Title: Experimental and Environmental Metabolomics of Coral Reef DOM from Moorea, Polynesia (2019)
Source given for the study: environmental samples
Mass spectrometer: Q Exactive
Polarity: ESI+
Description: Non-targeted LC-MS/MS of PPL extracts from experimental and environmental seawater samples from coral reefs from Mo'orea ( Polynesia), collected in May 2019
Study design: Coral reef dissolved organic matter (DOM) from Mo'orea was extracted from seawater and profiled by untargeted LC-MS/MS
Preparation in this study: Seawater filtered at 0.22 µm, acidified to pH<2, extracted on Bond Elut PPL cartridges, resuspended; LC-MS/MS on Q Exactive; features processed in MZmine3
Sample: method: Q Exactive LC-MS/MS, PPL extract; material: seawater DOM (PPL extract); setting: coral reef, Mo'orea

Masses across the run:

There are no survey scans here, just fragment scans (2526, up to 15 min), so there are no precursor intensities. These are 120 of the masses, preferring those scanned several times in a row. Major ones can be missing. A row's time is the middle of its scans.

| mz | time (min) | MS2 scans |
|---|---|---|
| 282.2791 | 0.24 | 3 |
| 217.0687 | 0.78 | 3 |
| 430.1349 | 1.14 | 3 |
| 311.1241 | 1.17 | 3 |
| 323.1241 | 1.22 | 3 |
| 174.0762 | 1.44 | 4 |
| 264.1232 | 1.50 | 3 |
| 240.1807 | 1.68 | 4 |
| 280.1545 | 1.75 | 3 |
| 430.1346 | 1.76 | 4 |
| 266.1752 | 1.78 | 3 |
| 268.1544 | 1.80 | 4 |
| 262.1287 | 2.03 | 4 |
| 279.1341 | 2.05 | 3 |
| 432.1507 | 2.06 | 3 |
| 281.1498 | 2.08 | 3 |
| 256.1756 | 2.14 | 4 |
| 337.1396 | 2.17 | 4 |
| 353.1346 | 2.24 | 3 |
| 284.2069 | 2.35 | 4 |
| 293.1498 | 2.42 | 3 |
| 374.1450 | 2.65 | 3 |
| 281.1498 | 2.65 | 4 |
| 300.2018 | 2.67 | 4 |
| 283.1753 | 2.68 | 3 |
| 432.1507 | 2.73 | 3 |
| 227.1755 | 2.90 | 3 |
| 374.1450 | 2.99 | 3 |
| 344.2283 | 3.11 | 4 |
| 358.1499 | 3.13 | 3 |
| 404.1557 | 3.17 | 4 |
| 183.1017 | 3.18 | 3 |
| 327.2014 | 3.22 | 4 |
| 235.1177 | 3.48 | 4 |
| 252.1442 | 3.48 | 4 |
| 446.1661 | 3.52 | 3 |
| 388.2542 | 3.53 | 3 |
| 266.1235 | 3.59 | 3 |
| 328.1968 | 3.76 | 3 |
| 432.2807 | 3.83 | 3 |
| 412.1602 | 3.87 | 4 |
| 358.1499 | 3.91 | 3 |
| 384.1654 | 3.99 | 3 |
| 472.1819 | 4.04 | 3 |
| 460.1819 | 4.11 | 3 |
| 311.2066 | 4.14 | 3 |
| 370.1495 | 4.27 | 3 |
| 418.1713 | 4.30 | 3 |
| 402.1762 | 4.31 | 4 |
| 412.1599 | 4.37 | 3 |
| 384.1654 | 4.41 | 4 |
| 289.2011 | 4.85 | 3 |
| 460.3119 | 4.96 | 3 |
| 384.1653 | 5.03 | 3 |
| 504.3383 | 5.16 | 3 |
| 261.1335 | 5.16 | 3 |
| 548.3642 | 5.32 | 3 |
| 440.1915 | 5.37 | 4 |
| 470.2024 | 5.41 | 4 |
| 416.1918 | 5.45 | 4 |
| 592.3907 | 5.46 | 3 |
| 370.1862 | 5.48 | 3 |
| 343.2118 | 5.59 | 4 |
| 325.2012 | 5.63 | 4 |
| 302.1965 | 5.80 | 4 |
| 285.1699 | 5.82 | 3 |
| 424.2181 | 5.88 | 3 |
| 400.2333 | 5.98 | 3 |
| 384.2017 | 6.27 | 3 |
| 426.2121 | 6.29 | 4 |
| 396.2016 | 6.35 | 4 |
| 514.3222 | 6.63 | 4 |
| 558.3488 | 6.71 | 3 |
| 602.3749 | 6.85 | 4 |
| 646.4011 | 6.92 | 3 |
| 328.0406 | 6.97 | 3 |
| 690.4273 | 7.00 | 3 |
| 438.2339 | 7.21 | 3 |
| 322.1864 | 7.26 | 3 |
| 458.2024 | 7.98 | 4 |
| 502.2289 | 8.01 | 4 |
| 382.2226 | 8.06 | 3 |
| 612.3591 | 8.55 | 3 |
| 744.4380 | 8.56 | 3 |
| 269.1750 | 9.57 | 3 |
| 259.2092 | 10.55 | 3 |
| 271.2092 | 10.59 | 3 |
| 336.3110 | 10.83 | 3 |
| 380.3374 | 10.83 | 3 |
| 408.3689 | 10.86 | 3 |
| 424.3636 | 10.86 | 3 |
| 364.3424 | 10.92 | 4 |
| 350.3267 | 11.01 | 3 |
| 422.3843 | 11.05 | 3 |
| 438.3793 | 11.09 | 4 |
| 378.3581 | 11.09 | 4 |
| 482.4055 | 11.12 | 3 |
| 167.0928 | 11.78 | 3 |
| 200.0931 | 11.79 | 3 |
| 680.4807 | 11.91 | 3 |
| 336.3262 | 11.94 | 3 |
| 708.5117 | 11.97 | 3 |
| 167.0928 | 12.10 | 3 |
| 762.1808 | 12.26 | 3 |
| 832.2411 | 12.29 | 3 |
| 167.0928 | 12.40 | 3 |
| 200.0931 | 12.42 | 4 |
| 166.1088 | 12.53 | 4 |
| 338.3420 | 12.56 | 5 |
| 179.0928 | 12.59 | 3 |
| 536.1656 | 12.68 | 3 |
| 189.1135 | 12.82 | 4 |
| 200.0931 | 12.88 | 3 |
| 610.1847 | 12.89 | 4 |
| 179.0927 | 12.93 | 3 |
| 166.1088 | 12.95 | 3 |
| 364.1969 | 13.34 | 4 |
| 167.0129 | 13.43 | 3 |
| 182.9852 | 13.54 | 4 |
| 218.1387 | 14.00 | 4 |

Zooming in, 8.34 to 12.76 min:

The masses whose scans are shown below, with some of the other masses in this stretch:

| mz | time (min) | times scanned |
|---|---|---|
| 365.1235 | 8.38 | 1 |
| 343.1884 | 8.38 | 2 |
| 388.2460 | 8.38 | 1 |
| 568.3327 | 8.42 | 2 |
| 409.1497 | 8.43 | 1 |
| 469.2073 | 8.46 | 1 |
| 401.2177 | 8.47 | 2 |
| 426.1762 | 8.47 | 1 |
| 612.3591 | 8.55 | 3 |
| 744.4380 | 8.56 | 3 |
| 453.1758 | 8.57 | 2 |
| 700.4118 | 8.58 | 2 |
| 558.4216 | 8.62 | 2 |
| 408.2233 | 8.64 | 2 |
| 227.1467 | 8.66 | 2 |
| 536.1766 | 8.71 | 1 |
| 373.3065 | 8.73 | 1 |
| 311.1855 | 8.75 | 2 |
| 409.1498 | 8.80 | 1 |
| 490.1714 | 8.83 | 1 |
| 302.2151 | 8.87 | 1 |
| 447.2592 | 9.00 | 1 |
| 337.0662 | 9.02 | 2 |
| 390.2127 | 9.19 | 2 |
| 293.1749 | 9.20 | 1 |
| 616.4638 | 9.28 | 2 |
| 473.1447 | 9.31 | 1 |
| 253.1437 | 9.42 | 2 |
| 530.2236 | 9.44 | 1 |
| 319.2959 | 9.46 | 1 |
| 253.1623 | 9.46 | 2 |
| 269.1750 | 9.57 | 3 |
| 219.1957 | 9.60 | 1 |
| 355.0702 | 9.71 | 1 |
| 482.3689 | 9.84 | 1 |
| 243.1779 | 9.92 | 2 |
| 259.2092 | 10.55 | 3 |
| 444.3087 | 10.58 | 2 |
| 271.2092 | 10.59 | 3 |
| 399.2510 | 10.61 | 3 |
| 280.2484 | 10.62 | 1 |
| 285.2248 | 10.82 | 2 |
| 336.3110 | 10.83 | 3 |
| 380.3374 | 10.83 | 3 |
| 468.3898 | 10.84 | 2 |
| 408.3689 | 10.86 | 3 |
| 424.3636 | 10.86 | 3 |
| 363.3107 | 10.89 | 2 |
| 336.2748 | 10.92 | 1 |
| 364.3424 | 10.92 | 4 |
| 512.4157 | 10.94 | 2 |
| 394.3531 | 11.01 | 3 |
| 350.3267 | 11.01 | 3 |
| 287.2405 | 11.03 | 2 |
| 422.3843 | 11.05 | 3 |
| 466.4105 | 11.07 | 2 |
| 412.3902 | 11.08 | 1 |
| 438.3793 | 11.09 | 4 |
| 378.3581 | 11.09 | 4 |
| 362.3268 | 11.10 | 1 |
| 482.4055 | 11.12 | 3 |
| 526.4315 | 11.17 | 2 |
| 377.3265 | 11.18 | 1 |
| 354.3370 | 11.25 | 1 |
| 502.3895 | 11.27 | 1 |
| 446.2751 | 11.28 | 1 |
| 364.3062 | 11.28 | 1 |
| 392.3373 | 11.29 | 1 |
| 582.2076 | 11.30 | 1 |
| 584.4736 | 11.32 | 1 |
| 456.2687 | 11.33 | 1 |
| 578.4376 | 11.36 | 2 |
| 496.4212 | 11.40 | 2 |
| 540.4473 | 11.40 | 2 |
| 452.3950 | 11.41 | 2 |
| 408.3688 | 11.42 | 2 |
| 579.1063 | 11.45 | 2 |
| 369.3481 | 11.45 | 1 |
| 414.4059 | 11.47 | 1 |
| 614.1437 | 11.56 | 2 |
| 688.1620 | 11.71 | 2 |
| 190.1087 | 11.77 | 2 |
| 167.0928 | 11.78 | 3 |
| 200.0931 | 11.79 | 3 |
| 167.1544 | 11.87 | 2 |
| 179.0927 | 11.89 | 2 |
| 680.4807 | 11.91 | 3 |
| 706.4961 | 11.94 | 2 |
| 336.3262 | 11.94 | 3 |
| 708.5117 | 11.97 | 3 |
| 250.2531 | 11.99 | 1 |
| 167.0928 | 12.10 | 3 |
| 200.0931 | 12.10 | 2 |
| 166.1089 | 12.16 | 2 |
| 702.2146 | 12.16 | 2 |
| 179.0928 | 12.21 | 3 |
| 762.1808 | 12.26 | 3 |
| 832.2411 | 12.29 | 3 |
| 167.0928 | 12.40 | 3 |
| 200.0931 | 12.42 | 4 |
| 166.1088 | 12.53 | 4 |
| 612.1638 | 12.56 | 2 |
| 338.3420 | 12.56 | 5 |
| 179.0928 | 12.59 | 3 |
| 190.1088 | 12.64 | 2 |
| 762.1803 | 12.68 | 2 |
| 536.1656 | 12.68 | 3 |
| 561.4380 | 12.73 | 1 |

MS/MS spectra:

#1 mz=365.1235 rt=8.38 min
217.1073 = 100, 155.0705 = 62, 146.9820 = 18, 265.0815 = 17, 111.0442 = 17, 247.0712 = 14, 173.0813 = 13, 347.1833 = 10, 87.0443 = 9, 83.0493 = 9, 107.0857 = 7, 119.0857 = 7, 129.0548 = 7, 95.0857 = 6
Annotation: Best ion formula, uncertain: C18H21O8+. (p = 0.52).
Assigned peaks:
  83.0493 C5H7O+
  87.0443 C4H7O2+
  95.0857 C7H11+
  107.0857 C8H11+
  111.0442 C6H7O2+
  119.0857 C9H11+
  129.0548 C6H9O3+
  155.0705 C8H11O3+
  173.0813 C8H13O4+
  217.1073 C10H17O5+

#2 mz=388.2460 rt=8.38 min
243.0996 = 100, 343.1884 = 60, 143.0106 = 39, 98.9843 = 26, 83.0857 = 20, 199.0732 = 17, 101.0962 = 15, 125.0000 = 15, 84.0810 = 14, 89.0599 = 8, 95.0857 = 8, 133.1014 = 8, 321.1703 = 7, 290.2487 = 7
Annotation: Likely formula C16H35O7P ([M+NH4]+, ion C16H39NO7P+). (p = 0.79).
Assigned peaks:
  83.0857 C6H11+
  89.0599 C4H9O2+
  95.0857 C7H11+
  98.9843 H4O4P+
  101.0962 C6H13O+
  125.0000 C2H6O4P+
  133.1014 C10H13+
  143.0106 C2H8O5P+
  199.0732 C6H16O5P+
  243.0996 C8H20O6P+
  343.1884 C14H32O7P+ (loss of C2H7N)

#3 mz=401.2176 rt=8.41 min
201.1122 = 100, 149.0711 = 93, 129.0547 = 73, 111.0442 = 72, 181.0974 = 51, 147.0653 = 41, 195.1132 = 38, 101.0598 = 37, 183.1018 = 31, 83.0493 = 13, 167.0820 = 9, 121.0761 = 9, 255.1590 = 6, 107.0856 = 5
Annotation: Ion formula C20H33O8+; adduct and structure open. (p = 0.97).
Assigned peaks:
  83.0493 C5H7O+
  101.0598 C5H9O2+
  107.0856 C8H11+
  111.0442 C6H7O2+
  129.0547 C6H9O3+
  147.0653 C6H11O4+
  183.1018 C10H15O3+
  201.1122 C10H17O4+
  255.1590 C14H23O4+

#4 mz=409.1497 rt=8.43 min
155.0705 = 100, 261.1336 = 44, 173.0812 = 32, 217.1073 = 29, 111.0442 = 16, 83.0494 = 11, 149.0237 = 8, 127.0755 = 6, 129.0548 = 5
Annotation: Ion formula C20H25O9+; adduct and structure open. (p = 0.98). Likely class: Carboxylic acids and derivatives.
Assigned peaks:
  83.0494 C5H7O+
  111.0442 C6H7O2+
  127.0755 C7H11O2+
  129.0548 C6H9O3+
  149.0237 C8H5O3+
  155.0705 C8H11O3+
  173.0812 C8H13O4+
  217.1073 C10H17O5+
  261.1336 C12H21O6+

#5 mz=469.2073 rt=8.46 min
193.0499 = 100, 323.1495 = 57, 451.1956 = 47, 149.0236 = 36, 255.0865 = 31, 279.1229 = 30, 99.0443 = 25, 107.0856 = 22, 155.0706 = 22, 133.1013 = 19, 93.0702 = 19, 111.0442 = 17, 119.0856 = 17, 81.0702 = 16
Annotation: Best ion formula, uncertain: C23H33O10+. (p = 0.84).
Assigned peaks:
  81.0702 C6H9+
  93.0702 C7H9+
  99.0443 C5H7O2+
  107.0856 C8H11+
  111.0442 C6H7O2+
  119.0856 C9H11+
  133.1013 C10H13+
  149.0236 C8H5O3+
  155.0706 C8H11O3+
  193.0499 C10H9O4+
  255.0865 C12H15O6+
  279.1229 C15H19O5+
  323.1495 C17H23O6+
  451.1956 C23H31O9+ (loss of H2O)

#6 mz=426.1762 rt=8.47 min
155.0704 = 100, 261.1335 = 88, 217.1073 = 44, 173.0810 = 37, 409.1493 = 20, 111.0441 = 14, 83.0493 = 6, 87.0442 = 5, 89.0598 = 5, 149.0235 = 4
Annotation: Likely formula C20H24O9 ([M+NH4]+, ion C20H28NO9+). (p = 0.99). Likely class: Carboxylic acids and derivatives.
Chance of each structure for C20H24O9 [M+NH4]+:
  O=C1CCCCC(=O)OCCOC(=O)c2ccccc2C(=O)OCCOCCO1: 0.42
  O=C1CCCCC(=O)OCCOC(=O)c2cccc(c2)C(=O)OCCOCCO1: 0.12
  other: 0.46
Assigned peaks:
  83.0493 C5H7O+
  87.0442 C4H7O2+
  89.0598 C4H9O2+
  111.0441 C6H7O2+
  149.0235 C8H5O3+
  155.0704 C8H11O3+
  173.0810 C8H13O4+
  217.1073 C10H17O5+
  261.1335 C12H21O6+
  409.1493 C20H25O9+ (loss of NH3)

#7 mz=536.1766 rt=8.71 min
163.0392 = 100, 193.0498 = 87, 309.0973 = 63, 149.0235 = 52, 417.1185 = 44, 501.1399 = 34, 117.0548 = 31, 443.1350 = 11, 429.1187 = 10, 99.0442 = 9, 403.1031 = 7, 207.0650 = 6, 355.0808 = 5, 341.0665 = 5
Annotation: Likely formula C25H26O12 ([M+NH4]+, ion C25H30NO12+). (p = 0.99).
Assigned peaks:
  99.0442 C5H7O2+
  117.0548 C5H9O3+
  149.0235 C8H5O3+
  163.0392 C9H7O3+
  193.0498 C10H9O4+
  207.0650 C11H11O4+
  309.0973 C15H17O7+
  341.0665 C18H13O7+
  355.0808 C19H15O7+
  403.1031 C20H19O9+
  417.1185 C21H21O9+
  429.1187 C22H21O9+
  443.1350 C23H23O9+ (loss of C2H7NO3)
  501.1399 C25H25O11+ (loss of H2O + NH3)

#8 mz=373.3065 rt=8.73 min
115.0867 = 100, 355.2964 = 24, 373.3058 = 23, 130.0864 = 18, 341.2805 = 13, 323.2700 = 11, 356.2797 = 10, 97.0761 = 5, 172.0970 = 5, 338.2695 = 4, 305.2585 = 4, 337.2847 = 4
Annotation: Likely formula C20H40N2O4 ([M+H]+, ion C20H41N2O4+). (p = 1.00).
Chance of each structure for C20H40N2O4 [M+H]+:
  CCCCCCCCCCCCC(O)CC(=O)NC(CCCN)C(=O)O (in silico): 0.06
  other: 0.94
Assigned peaks:
  97.0761 C5H9N2+
  115.0867 C5H11N2O+
  130.0864 C6H12NO2+
  172.0970 C8H14NO3+
  305.2585 C19H33N2O+
  323.2700 C19H35N2O2+
  337.2847 C20H37N2O2+ (loss of 2 H2O)
  338.2695 C20H36NO3+ (loss of H2O + NH3)
  341.2805 C19H37N2O3+ (loss of CH4O)
  355.2964 C20H39N2O3+ (loss of H2O)
  356.2797 C20H38NO4+ (loss of NH3)
  373.3058 C20H41N2O4+ precursor

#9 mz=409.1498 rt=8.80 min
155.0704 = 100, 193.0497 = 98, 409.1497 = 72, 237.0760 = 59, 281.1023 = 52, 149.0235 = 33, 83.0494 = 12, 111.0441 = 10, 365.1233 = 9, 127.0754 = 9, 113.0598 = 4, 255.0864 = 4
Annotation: Ion formula C20H25O9+; adduct and structure open. (p = 0.99). Likely class: Carboxylic acids and derivatives.
Assigned peaks:
  83.0494 C5H7O+
  111.0441 C6H7O2+
  113.0598 C6H9O2+
  127.0754 C7H11O2+
  149.0235 C8H5O3+
  155.0704 C8H11O3+
  193.0497 C10H9O4+
  237.0760 C12H13O5+
  255.0864 C12H15O6+
  281.1023 C14H17O6+
  365.1233 C18H21O8+ (loss of C2H4O)
  409.1497 C20H25O9+ precursor

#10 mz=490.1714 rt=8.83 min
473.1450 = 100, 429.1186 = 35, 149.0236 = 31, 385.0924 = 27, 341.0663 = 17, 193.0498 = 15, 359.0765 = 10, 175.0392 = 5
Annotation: Likely formula C24H24O10 ([M+NH4]+, ion C24H28NO10+). (p = 0.98).
Chance of each structure for C24H24O10 [M+NH4]+:
  O=C1OCCOCCOC(=O)c2ccc(cc2)C(=O)OCCOCCOC(=O)c2ccc1cc2: 0.22
  O=C1OCCOCCOC(=O)c2cccc(c2)C(=O)OCCOCCOC(=O)c2cccc1c2: 0.13
  O=C1OCCOCCOC(=O)c2ccccc2C(=O)OCCOCCOC(=O)c2ccccc21: 0.05
  other: 0.60
Assigned peaks:
  149.0236 C8H5O3+
  175.0392 C10H7O3+
  193.0498 C10H9O4+
  341.0663 C18H13O7+
  359.0765 C18H15O8+
  385.0924 C20H17O8+
  429.1186 C22H21O9+ (loss of C2H7NO)
  473.1450 C24H25O10+ (loss of NH3)

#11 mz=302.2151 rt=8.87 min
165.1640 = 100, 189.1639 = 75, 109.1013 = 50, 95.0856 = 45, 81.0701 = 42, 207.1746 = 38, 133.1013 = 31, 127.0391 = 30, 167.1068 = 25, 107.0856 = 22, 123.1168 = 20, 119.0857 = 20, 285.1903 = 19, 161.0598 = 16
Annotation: Best ion formula, uncertain: C16H32NO2S+. (p = 0.81).
Assigned peaks:
  81.0701 C6H9+
  95.0856 C7H11+
  107.0856 C8H11+
  109.1013 C8H13+
  119.0857 C9H11+
  123.1168 C9H15+
  133.1013 C10H13+
  165.1640 C12H21+
  167.1068 C10H15O2+
  189.1639 C14H21+
  207.1746 C14H23O+

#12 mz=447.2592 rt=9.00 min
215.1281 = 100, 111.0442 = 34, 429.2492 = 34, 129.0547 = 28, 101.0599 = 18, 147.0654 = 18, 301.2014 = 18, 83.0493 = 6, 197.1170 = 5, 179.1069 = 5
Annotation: Likely formula C22H38O9 ([M+H]+, ion C22H39O9+). (p = 0.96).
Assigned peaks:
  83.0493 C5H7O+
  101.0599 C5H9O2+
  111.0442 C6H7O2+
  129.0547 C6H9O3+
  147.0654 C6H11O4+
  179.1069 C11H15O2+
  197.1170 C11H17O3+
  215.1281 C11H19O4+
  301.2014 C16H29O5+
  429.2492 C22H37O8+ (loss of H2O)

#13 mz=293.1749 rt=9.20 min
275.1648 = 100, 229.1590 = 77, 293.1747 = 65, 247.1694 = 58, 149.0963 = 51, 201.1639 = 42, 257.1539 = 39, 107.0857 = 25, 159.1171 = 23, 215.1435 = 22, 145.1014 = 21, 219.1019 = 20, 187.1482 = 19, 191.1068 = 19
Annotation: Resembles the [M+H]+ spectrum of parthenolide (C=C1C(=O)OC2C1CCC(C)=CCCC1(C)OC21, m/z 249.1485); the precursor differs by +C2H4O. So [M+H]+ of C17H24O4. The scaffold is a hypothesis.
Assigned peaks:
  107.0857 C8H11+
  145.1014 C11H13+
  149.0963 C10H13O+
  159.1171 C12H15+
  187.1482 C14H19+
  191.1068 C12H15O2+
  215.1435 C15H19O+ (loss of C2H6O3)
  219.1019 C13H15O3+ (loss of C4H10O)
  229.1590 C16H21O+ (loss of CH2O2 + H2O)
  247.1694 C16H23O2+ (loss of CH2O2)
  257.1539 C17H21O2+ (loss of 2 H2O)
  275.1648 C17H23O3+ (loss of H2O)
  293.1747 C17H25O4+ precursor

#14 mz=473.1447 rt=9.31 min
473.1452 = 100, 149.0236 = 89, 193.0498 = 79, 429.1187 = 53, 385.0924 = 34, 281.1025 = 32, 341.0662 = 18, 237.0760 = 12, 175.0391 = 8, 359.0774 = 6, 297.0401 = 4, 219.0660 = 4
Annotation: Ion formula C24H25O10+; adduct and structure open. (p = 1.00). Likely class: Carboxylic acids and derivatives.
Assigned peaks:
  149.0236 C8H5O3+
  175.0391 C10H7O3+
  193.0498 C10H9O4+
  219.0660 C12H11O4+
  237.0760 C12H13O5+
  281.1025 C14H17O6+
  297.0401 C16H9O6+
  341.0662 C18H13O7+
  359.0774 C18H15O8+
  385.0924 C20H17O8+ (loss of C4H8O2)
  429.1187 C22H21O9+ (loss of C2H4O)
  473.1452 C24H25O10+ precursor

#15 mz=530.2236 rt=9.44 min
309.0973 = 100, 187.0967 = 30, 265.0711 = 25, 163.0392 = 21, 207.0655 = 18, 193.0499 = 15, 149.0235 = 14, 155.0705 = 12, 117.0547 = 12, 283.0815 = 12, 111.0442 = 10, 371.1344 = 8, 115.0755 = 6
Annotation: Likely formula C24H32O12 ([M+NH4]+, ion C24H36NO12+). (p = 0.99).
Assigned peaks:
  111.0442 C6H7O2+
  115.0755 C6H11O2+
  117.0547 C5H9O3+
  149.0235 C8H5O3+
  155.0705 C8H11O3+
  163.0392 C9H7O3+
  187.0967 C9H15O4+
  193.0499 C10H9O4+
  207.0655 C11H11O4+
  265.0711 C13H13O6+
  283.0815 C13H15O7+
  309.0973 C15H17O7+
  371.1344 C17H23O9+

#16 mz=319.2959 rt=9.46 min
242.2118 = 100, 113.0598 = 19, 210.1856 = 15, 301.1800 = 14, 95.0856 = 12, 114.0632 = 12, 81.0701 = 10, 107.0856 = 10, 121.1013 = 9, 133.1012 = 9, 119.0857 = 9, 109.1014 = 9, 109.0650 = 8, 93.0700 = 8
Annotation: Ion formula C17H39N2O3+; adduct and structure open. Another ion of the same compound would help confirm this. (p = 0.96).
Assigned peaks:
  81.0701 C6H9+
  93.0700 C7H9+
  95.0856 C7H11+
  107.0856 C8H11+
  109.0650 C7H9O+
  109.1014 C8H13+
  113.0598 C6H9O2+
  119.0857 C9H11+
  121.1013 C9H13+
  133.1012 C10H13+
  242.2118 C14H28NO2+

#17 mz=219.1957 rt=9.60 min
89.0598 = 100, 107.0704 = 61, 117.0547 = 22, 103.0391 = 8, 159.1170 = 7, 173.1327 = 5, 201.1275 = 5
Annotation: Likely formula C12H26O3 ([M+H]+, ion C12H27O3+). (p = 0.95).
Assigned peaks:
  107.0704 C4H11O3+

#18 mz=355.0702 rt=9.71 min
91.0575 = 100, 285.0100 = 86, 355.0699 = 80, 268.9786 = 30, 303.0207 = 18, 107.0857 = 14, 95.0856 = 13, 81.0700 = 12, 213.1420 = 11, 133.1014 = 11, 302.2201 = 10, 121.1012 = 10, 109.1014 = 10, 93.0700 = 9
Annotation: By mass alone: 133.1014 C10H13+, 121.1012 C9H13+, 109.1014 C8H13+, 107.0857 C8H11+, 95.0856 C7H11+, 93.0700 C7H9+, 81.0700 C6H9+. Formula: undetermined. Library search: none.

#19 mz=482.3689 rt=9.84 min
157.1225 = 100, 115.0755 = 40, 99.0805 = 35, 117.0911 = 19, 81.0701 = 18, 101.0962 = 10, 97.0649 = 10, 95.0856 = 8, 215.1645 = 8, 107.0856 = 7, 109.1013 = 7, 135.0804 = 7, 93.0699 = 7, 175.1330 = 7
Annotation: Likely formula C24H48O8 ([M+NH4]+, ion C24H52NO8+). (p = 0.93).
Assigned peaks:
  81.0701 C6H9+
  93.0699 C7H9+
  95.0856 C7H11+
  97.0649 C6H9O+
  99.0805 C6H11O+
  101.0962 C6H13O+
  107.0856 C8H11+
  109.1013 C8H13+
  115.0755 C6H11O2+
  117.0911 C6H13O2+
  135.0804 C9H11O+
  157.1225 C9H17O2+
  175.1330 C9H19O3+
  215.1645 C12H23O3+

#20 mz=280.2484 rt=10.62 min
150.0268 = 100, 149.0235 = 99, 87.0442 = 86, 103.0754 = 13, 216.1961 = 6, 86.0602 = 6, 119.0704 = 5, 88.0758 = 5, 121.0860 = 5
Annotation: Best ion formula, uncertain: C14H34NO4+. The call may need more than this one scan.

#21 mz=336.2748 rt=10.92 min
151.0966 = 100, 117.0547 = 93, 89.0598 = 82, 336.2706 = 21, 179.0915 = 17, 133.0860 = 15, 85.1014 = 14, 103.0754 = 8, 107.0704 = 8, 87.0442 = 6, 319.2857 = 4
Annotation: Likely formula C17H34O5 ([M+NH4]+, ion C17H38NO5+). (p = 0.97).
Chance of each structure for C17H34O5 [M+NH4]+:
  methyl 2-[2-(2-decoxyethoxy)ethoxy]acetate, CCCCCCCCCCOCCOCCOCC(=O)OC: 0.22
  other: 0.78
Assigned peaks:
  85.1014 C6H13+
  87.0442 C4H7O2+
  103.0754 C5H11O2+
  107.0704 C4H11O3+
  117.0547 C5H9O3+
  151.0966 C6H15O4+
  179.0915 C7H15O5+

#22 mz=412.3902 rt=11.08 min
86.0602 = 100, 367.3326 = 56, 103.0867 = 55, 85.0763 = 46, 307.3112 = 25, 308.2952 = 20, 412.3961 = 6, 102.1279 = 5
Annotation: Losses from the precursor: C2H7N to 367.3326. Formula candidates: C24H50N3O2+, score 0.88. The first would be C24H49N3O2 as [M+H]+. Assuming C24H50N3O2+: assigned ions: 367.3326 C22H43N2O2+, 308.2952 C20H38NO+, 307.3112 C20H39N2+, 103.0867 C4H11N2O+, 102.1279 C6H16N+, 86.0602 C4H8NO+, 85.0763 C4H9N2+. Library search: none.

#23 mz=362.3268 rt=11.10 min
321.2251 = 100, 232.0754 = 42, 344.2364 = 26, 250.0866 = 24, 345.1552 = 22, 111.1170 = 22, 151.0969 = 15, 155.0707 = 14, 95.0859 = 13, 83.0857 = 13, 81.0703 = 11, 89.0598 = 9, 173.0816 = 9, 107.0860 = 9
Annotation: Ion formula C20H44NO4+; adduct and structure open. This scan alone may not settle the call.

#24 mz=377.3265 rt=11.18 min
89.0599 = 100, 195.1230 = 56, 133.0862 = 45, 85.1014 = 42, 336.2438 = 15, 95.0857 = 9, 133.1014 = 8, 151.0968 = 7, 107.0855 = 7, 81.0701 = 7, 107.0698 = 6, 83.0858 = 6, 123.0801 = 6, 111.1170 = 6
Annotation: [M+H]+ of C21H44O5; a weak lead is 2-[2-[2-(2-tridecoxyethoxy)ethoxy]ethoxy]ethanol, CCCCCCCCCCCCCOCCOCCOCCOCCO or something close to it. (p = 0.61).
Assigned peaks:
  81.0701 C6H9+
  83.0858 C6H11+
  85.1014 C6H13+
  95.0857 C7H11+
  107.0698 C4H11O3+
  107.0855 C8H11+
  111.1170 C8H15+
  123.0801 C8H11O+
  133.1014 C10H13+
  151.0968 C6H15O4+
  195.1230 C8H19O5+

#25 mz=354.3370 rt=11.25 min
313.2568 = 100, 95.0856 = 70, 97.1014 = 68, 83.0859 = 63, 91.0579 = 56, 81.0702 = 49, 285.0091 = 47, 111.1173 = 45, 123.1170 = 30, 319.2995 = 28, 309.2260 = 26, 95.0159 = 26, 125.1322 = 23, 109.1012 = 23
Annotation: Best ion formula, uncertain: C22H44NO2+. (p = 0.85).
Assigned peaks:
  81.0702 C6H9+
  83.0859 C6H11+
  95.0856 C7H11+
  97.1014 C7H13+
  109.1012 C8H13+
  111.1173 C8H15+
  123.1170 C9H15+
  125.1322 C9H17+
  319.2995 C22H39O+ (loss of H2O + NH3)

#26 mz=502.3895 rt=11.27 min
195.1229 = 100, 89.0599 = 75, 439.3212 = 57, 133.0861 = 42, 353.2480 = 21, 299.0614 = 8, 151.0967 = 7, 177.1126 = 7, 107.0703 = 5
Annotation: Likely formula C31H48O4 ([M+NH4]+, ion C31H52NO4+). This scan alone may not settle the call. (p = 0.75).
Assigned peaks:
  107.0703 C4H11O3+
  151.0967 C6H15O4+
  439.3212 C29H43O3+

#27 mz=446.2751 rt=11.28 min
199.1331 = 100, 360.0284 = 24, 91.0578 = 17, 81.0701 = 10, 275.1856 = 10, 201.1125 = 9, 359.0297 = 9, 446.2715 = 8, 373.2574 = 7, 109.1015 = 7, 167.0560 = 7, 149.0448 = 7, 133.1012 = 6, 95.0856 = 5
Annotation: Best ion formula, uncertain: C22H40NO8+. This scan alone may not settle the call. (p = 0.75).
Assigned peaks:
  81.0701 C6H9+
  95.0856 C7H11+
  109.1015 C8H13+
  133.1012 C10H13+
  149.0448 C5H9O5+
  167.0560 C5H11O6+
  199.1331 C11H19O3+
  201.1125 C10H17O4+
  275.1856 C14H27O5+
  446.2715 C22H40NO8+ precursor

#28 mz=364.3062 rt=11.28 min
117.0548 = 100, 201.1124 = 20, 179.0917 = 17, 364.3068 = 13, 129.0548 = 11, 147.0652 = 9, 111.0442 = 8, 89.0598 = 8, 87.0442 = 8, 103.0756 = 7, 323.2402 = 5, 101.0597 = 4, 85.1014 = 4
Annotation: Likely formula C19H38O5 ([M+NH4]+, ion C19H42NO5+). (p = 0.95).
Chance of each structure for C19H38O5 [M+NH4]+:
  methyl 2-[2-(2-dodecoxyethoxy)ethoxy]acetate, CCCCCCCCCCCCOCCOCCOCC(=O)OC: 0.29
  dodecyl 2-[2-(2-methoxyethoxy)ethoxy]acetate, CCCCCCCCCCCCOC(=O)COCCOCCOC: 0.09
  other: 0.62
Assigned peaks:
  85.1014 C6H13+
  87.0442 C4H7O2+
  101.0597 C5H9O2+
  103.0756 C5H11O2+
  111.0442 C6H7O2+
  117.0548 C5H9O3+
  129.0548 C6H9O3+
  147.0652 C6H11O4+
  179.0917 C7H15O5+
  364.3068 C19H42NO5+ precursor

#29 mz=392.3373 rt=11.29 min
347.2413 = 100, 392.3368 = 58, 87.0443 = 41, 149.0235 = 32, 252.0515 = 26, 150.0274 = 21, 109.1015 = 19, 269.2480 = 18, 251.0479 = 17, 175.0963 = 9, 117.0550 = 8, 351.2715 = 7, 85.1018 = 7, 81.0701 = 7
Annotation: Best ion formula, uncertain: C21H46NO5+. This scan alone may not settle the call. Much of the strong signal is not assigned to this ion.

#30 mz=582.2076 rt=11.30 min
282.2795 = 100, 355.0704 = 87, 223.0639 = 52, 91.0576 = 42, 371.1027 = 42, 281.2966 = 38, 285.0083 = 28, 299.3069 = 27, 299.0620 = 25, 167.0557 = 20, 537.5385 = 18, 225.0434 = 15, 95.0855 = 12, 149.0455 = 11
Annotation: Likely siloxane background ion. (p = 0.95)

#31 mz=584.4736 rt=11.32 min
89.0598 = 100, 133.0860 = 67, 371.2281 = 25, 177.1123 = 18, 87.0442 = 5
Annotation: [M+NH4]+ of C30H62O9; a weak lead is CCCCCCCCCCCCCCOCCOCCOCCOCCOCCOCCOCCOCCO or something close to it. (p = 0.60). Likely class: Organooxygen compounds.
Assigned peaks:
  87.0442 C4H7O2+
  89.0598 C4H9O2+
  133.0860 C6H13O3+
  177.1123 C8H17O4+
  371.2281 C16H35O9+

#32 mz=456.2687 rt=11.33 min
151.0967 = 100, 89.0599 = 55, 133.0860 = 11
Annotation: By mass alone: 151.0967 C6H15O4+, 133.0860 C6H13O3+, 89.0599 C4H9O2+. Possible markers: 89.0599 (polyethylene glycol unit). Formula: undetermined. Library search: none.

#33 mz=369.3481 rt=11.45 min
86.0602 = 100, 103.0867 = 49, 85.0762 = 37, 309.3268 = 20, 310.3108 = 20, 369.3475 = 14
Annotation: Ion formula C22H45N2O2+; adduct and structure open. (p = 1.00).
Assigned peaks:
  85.0762 C4H9N2+
  86.0602 C4H8NO+
  103.0867 C4H11N2O+
  309.3268 C20H41N2+ (loss of C2H4O2)
  310.3108 C20H40NO+ (loss of C2H5NO)
  369.3475 C22H45N2O2+ precursor

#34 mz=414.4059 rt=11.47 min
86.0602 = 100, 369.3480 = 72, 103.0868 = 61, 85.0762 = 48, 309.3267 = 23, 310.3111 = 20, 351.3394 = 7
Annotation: Losses from the precursor: C2H7N to 369.3480. Formula candidates: C24H52N3O2+, score 0.55. The first would be C24H51N3O2 as [M+H]+. Assuming C24H52N3O2+: assigned product ions: 369.3480 C22H45N2O2+, 310.3111 C20H40NO+, 309.3267 C20H41N2+, 103.0868 C4H11N2O+, 86.0602 C4H8NO+, 85.0762 C4H9N2+. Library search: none.

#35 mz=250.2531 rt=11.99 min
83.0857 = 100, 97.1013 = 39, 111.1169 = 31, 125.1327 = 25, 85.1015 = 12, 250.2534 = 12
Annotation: Ion formula C17H32N+; adduct and structure open. (p = 1.00).
Assigned peaks:
  83.0857 C6H11+
  85.1015 C6H13+
  97.1013 C7H13+
  111.1169 C8H15+
  125.1327 C9H17+
  250.2534 C17H32N+ precursor

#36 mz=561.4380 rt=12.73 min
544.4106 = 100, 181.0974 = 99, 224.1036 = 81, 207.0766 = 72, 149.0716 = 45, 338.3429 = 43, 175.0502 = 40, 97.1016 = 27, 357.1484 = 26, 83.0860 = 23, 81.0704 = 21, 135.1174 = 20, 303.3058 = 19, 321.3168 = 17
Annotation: Best ion formula, uncertain: C32H57N4O4+. (p = 0.70).
Assigned peaks:
  81.0704 C6H9+
  83.0860 C6H11+
  97.1016 C7H13+
  135.1174 C10H15+
  149.0716 C8H9N2O+
  175.0502 C9H7N2O2+
  181.0974 C9H13N2O2+
  207.0766 C10H11N2O3+
  224.1036 C10H14N3O3+
  303.3058 C22H39+
  338.3429 C22H44NO+
  544.4106 C32H54N3O4+ (loss of NH3)

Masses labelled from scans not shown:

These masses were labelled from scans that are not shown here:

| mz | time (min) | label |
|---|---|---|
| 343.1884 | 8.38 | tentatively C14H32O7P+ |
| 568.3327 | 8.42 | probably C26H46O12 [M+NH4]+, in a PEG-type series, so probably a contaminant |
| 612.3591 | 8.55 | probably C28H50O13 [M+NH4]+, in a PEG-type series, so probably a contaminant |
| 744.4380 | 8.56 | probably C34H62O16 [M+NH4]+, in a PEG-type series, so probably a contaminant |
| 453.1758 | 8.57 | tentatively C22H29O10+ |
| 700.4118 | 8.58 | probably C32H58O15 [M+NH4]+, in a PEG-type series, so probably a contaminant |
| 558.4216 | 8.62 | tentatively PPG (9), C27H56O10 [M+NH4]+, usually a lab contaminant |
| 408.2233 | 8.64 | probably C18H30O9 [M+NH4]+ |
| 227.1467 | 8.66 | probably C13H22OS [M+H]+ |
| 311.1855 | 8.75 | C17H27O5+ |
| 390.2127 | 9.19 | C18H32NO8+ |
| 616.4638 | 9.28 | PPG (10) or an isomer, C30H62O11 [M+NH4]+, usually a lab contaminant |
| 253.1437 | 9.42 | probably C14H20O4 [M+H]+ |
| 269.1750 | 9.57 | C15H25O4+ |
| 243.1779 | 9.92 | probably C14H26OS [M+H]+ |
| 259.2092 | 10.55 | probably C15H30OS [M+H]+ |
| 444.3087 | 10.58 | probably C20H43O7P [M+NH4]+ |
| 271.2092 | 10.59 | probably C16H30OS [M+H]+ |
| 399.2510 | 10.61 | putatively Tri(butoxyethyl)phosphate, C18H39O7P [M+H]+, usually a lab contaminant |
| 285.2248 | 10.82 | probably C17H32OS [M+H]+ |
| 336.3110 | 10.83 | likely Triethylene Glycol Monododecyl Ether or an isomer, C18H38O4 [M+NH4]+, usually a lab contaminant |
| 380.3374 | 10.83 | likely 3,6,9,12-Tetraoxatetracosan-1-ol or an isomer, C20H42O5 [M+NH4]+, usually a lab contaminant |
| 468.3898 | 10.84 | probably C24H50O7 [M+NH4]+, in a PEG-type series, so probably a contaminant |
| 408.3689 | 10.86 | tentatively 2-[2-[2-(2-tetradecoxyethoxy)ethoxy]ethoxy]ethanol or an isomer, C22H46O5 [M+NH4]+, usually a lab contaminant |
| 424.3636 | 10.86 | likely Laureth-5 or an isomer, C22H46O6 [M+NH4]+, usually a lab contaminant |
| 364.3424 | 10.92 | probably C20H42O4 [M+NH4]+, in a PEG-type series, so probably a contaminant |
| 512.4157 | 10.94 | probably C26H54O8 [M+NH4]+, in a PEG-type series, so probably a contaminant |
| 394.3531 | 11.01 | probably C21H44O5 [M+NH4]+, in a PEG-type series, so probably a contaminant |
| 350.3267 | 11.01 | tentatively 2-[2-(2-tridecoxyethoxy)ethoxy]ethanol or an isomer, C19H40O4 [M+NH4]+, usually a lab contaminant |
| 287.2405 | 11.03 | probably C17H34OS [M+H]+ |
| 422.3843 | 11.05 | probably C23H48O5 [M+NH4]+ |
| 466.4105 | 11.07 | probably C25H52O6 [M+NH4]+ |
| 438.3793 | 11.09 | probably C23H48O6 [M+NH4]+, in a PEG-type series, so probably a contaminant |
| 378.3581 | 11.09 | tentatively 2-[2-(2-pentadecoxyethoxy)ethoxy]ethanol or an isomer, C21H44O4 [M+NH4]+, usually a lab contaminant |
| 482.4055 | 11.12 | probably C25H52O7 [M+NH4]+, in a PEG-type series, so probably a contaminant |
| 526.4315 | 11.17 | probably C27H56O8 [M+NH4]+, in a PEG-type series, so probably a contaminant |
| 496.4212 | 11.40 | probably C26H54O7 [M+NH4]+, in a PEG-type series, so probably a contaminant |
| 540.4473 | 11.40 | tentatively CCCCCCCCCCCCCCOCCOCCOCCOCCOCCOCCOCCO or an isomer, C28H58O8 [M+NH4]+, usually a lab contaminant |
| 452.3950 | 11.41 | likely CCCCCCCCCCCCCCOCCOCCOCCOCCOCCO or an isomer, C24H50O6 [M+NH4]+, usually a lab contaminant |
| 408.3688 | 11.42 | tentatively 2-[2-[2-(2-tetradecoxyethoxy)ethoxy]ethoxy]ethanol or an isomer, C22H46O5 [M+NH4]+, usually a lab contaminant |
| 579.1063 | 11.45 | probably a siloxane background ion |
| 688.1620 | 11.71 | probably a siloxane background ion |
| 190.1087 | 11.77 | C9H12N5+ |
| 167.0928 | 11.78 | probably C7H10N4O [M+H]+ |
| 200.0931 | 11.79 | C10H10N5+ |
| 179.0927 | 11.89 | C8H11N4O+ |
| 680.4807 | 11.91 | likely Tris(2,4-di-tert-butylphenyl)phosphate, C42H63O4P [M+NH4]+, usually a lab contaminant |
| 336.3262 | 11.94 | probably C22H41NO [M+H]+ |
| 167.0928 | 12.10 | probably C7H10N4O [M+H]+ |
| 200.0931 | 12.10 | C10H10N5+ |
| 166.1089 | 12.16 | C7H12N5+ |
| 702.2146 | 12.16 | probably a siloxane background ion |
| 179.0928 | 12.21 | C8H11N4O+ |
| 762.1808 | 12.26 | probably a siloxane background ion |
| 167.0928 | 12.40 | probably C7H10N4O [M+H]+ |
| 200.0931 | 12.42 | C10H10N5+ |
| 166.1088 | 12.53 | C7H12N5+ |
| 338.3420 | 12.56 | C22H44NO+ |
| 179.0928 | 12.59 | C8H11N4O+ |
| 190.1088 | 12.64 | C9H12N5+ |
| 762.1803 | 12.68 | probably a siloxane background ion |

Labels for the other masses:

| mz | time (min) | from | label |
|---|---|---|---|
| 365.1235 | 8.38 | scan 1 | tentatively C18H21O8+ |
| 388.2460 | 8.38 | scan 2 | probably C16H35O7P [M+NH4]+ |
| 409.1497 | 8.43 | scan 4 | C20H25O9+ |
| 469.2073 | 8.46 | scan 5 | tentatively C23H33O10+ |
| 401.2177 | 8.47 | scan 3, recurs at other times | C20H33O8+ (perhaps background, or a peak's tail) |
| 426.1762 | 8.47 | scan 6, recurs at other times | probably C20H24O9 [M+NH4]+ (perhaps background, or a peak's tail) |
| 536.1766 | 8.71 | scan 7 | probably C25H26O12 [M+NH4]+ |
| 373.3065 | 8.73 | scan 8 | probably C20H40N2O4 [M+H]+ |
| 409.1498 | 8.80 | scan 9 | C20H25O9+ |
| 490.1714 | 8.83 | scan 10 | probably C24H24O10 [M+NH4]+ |
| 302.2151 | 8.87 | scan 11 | tentatively C16H32NO2S+ |
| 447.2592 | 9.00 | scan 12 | probably C22H38O9 [M+H]+ |
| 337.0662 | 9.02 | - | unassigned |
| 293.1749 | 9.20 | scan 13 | probably C17H24O4 [M+H]+ |
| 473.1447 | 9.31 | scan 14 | C24H25O10+ |
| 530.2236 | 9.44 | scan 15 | probably C24H32O12 [M+NH4]+ |
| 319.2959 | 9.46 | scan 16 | probably C17H39N2O3+ |
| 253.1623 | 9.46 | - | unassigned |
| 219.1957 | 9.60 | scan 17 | probably C12H26O3 [M+H]+ |
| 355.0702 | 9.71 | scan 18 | unassigned |
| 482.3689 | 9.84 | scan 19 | probably C24H48O8 [M+NH4]+ |
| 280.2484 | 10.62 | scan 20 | tentatively C14H34NO4+ |
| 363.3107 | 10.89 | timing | probably [M+H]+ of the molecule that gives 380.3374 (likely 3,6,9,12-Tetraoxatetracosan-1-ol or an isomer), usually a lab contaminant |
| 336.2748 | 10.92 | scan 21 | probably C17H34O5 [M+NH4]+ |
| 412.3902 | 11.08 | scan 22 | unassigned |
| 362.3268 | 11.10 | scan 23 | probably C20H44NO4+ |
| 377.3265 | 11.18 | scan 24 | tentatively 2-[2-[2-(2-tridecoxyethoxy)ethoxy]ethoxy]ethanol or an isomer, C21H44O5 [M+H]+, usually a lab contaminant |
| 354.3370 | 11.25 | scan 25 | tentatively C22H44NO2+ |
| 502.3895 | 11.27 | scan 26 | probably C31H48O4 [M+NH4]+ |
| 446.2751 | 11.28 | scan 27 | tentatively C22H40NO8+ |
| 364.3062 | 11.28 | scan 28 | probably C19H38O5 [M+NH4]+ |
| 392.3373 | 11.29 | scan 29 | tentatively C21H46NO5+ (the spectrum may be mixed) |
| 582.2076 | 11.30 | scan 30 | probably a siloxane background ion |
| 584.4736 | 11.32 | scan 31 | tentatively CCCCCCCCCCCCCCOCCOCCOCCOCCOCCOCCOCCOCCO or an isomer, C30H62O9 [M+NH4]+, usually a lab contaminant |
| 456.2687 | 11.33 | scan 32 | unassigned |
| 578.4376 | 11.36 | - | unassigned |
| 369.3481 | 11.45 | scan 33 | C22H45N2O2+ |
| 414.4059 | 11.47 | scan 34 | unassigned |
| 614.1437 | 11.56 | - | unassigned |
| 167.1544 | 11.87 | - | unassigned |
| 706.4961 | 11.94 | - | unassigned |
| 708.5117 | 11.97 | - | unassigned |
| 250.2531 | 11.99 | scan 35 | C17H32N+ |
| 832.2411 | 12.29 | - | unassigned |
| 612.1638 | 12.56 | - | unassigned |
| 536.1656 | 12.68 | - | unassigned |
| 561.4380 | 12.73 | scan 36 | tentatively C32H57N4O4+ |

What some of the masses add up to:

- At 10.83 min, 2 masses probably come from one molecule, likely 3,6,9,12-Tetraoxatetracosan-1-ol or an isomer (C20H42O5), usually a lab contaminant: 380.3374 [M+NH4]+ and 363.3107 [M+H]+.